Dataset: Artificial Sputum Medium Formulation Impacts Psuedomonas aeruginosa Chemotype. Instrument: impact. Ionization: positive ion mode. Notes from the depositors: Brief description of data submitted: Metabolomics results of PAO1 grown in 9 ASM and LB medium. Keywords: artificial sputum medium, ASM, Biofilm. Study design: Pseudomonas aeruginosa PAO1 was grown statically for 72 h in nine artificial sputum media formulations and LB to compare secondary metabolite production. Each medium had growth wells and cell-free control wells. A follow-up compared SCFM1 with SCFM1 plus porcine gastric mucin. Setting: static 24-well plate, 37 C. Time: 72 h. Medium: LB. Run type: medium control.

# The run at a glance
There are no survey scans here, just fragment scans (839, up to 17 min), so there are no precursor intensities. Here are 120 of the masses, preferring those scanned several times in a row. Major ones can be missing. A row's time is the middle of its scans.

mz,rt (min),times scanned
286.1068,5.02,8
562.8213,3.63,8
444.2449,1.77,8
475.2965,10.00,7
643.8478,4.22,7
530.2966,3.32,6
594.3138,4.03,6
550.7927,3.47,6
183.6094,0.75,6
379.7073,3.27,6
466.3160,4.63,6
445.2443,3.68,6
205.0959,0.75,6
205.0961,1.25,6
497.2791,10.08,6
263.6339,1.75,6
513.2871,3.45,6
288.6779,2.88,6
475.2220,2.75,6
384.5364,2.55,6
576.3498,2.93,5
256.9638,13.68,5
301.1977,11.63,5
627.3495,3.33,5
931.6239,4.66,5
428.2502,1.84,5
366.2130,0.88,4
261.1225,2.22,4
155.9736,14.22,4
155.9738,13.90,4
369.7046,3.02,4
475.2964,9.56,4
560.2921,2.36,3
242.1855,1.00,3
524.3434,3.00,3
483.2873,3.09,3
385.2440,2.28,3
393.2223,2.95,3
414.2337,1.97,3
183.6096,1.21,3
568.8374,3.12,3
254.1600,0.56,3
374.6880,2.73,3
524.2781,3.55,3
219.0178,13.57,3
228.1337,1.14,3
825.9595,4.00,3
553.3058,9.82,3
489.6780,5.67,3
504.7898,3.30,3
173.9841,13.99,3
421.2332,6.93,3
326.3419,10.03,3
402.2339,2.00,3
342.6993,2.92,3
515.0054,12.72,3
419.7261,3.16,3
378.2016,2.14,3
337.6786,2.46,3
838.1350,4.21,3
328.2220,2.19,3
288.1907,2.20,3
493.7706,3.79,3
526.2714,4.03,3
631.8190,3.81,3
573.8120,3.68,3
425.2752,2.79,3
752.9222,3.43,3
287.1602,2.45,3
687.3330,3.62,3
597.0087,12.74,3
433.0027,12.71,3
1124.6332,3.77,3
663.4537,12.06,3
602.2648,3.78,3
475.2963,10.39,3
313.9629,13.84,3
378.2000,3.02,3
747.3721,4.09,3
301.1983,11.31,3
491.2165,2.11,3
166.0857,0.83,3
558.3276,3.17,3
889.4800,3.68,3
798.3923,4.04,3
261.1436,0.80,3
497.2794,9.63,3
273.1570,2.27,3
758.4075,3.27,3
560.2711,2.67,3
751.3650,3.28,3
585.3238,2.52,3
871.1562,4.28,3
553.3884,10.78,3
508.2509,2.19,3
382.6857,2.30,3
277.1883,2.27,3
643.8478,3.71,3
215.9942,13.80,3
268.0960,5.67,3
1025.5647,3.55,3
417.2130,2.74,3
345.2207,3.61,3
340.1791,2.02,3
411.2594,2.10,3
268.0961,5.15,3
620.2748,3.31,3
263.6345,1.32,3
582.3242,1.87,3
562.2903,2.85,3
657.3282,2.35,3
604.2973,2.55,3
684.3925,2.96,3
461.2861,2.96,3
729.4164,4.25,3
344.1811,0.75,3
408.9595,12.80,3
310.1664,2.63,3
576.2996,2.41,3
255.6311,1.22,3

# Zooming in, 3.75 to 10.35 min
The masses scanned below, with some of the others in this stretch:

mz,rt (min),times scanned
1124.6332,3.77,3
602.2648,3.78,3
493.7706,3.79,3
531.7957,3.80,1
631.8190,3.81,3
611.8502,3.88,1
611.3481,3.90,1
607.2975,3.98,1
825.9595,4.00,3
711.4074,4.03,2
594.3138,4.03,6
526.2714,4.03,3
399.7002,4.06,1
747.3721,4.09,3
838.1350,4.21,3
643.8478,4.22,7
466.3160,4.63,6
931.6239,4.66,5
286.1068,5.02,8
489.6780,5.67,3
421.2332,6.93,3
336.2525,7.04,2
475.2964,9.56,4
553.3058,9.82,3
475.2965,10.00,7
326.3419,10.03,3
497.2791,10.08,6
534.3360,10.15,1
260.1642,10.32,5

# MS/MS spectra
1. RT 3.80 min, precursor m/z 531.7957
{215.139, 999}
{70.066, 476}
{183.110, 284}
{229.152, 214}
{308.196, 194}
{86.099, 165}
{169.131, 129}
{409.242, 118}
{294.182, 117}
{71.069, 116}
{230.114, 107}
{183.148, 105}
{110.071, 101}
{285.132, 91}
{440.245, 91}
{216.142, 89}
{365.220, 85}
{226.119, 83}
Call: Small ions: 70.066 C4H8N+. Commonly read as 70.066 (proline immonium), though other structures fit. No confident formula. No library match.

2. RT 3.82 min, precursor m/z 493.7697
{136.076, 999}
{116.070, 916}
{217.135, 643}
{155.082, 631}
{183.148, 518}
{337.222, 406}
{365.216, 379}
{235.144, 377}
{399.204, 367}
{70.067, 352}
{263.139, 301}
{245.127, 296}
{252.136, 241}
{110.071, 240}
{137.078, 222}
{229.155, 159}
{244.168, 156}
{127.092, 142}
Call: Small ions: 116.070 C5H10NO2+. No confident formula. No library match.

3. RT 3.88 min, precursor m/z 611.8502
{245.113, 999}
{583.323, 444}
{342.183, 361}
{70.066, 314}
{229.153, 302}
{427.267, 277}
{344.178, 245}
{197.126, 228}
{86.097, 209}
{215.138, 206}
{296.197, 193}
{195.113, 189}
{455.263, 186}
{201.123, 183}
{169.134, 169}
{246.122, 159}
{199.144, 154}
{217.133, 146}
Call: Small ions: 86.097 C5H12N+, 70.066 C4H8N+. Commonly read as 86.097 (leucine or isoleucine immonium), 70.066 (proline immonium), though other structures fit. No confident formula. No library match.

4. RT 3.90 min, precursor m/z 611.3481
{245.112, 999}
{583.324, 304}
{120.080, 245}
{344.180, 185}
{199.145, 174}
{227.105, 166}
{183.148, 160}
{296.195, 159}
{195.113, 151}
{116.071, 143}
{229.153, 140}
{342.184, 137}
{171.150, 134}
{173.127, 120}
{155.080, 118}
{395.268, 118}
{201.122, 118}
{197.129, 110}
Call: Small ions: 116.071 C5H10NO2+. No confident formula. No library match.

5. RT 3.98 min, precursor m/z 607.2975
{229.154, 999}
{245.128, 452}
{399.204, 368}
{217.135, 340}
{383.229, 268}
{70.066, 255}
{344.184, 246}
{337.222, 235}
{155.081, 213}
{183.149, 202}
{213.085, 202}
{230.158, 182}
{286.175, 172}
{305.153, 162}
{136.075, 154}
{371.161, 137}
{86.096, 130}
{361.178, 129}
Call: Small ions: 86.096 C5H12N+. No confident formula. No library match.

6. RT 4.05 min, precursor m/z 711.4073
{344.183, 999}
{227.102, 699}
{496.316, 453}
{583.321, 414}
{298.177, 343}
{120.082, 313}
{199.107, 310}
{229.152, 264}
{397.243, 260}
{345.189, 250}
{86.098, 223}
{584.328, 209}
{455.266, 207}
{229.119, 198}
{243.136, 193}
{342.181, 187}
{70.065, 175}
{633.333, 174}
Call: Small ions: 120.082 C8H10N+, 70.065 C4H8N+. Commonly read as 120.082 (phenylalanine immonium), 70.065 (proline immonium), though other structures fit. No confident formula. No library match.

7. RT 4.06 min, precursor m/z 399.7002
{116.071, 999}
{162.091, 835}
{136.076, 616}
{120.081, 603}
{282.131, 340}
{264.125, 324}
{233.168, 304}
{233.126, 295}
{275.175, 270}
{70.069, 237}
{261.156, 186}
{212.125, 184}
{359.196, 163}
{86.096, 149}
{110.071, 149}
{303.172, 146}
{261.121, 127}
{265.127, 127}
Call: Small ions: 120.081 C8H10N+, 116.071 C5H10NO2+, 86.096 C5H12N+. Commonly read as 120.081 (phenylalanine immonium), though other structures fit. No confident formula. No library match.

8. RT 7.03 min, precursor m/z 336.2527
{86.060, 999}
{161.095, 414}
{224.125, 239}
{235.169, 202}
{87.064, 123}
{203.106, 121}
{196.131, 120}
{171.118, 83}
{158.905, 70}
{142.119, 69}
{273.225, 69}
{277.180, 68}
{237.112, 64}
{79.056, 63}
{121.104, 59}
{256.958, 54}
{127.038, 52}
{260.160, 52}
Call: The ion is C20H34NO3+. Confidence 0.96.
Fragment ions:
m/z 86.060 C4H8NO+
m/z 127.038 C6H7O3+
m/z 161.095 C11H13O+
m/z 196.131 C11H18NO2+
m/z 235.169 C15H23O2+
m/z 277.180 C17H25O3+

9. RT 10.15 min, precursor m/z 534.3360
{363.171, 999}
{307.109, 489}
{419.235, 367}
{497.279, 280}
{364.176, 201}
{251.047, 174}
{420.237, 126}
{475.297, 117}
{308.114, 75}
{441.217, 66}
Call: Ion C30H49NO5P+, likely [M+NH4]+ of C30H45O5P; structure open. Confidence 0.94.
Fragment ions:
m/z 307.109 C16H20O4P+
m/z 363.171 C20H28O4P+
m/z 419.235 C24H36O4P+
m/z 475.297 C28H44O4P+
Ranked candidates for C30H45O5P [M+NH4]+:
22% CC(=O)OP(=O)(Oc1ccc(C(C)(C)C)cc1C(C)(C)C)Oc1ccc(C(C)(C)C)cc1C(C)(C)C (in silico)
78% something else

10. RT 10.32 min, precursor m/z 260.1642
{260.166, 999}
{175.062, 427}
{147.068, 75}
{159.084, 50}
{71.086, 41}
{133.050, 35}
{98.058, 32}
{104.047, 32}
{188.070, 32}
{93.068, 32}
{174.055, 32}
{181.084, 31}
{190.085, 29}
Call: [M+H]+ of C16H21NO2. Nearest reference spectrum 2-heptyl-3-hydroxy-4(1H)-Quinolone, CCCCCCCc1[nH]c2ccccc2c(=O)c1O; the fit is partial, so an isomer is as likely.
Fragment ions:
m/z 174.055 C10H8NO2+
m/z 188.070 C11H10NO2+
m/z 260.166 C16H22NO2+ (precursor)

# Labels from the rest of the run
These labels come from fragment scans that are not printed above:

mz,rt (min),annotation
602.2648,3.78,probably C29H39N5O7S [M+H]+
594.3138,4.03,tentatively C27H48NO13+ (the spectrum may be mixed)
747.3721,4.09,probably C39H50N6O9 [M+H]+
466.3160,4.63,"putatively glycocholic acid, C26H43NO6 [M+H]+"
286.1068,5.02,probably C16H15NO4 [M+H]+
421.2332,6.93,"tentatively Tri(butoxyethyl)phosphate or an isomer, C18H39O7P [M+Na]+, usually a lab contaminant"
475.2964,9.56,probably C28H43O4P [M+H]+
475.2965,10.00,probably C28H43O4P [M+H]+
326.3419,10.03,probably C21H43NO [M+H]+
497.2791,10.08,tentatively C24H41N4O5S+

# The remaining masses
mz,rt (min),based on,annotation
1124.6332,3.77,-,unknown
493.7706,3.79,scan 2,unknown
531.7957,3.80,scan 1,unknown
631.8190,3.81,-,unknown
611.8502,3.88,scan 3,unknown
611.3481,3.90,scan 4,unknown
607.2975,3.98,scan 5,unknown
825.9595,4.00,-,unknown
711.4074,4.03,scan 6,unknown
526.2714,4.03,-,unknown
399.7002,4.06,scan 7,unknown
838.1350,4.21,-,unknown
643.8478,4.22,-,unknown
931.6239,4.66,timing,probably [2M+H]+ of the molecule that gives 466.3160 (putatively glycocholic acid)
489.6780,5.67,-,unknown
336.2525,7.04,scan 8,C20H34NO3+
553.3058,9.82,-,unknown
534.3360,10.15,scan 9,probably C30H45O5P [M+NH4]+
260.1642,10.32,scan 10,"tentatively 2-heptyl-3-hydroxy-4(1H)-Quinolone or an isomer, C16H21NO2 [M+H]+"

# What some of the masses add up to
- At 4.63 min, 2 masses probably come from one molecule, putatively glycocholic acid (C26H43NO6): 466.3160 [M+H]+ and 931.6239 [2M+H]+.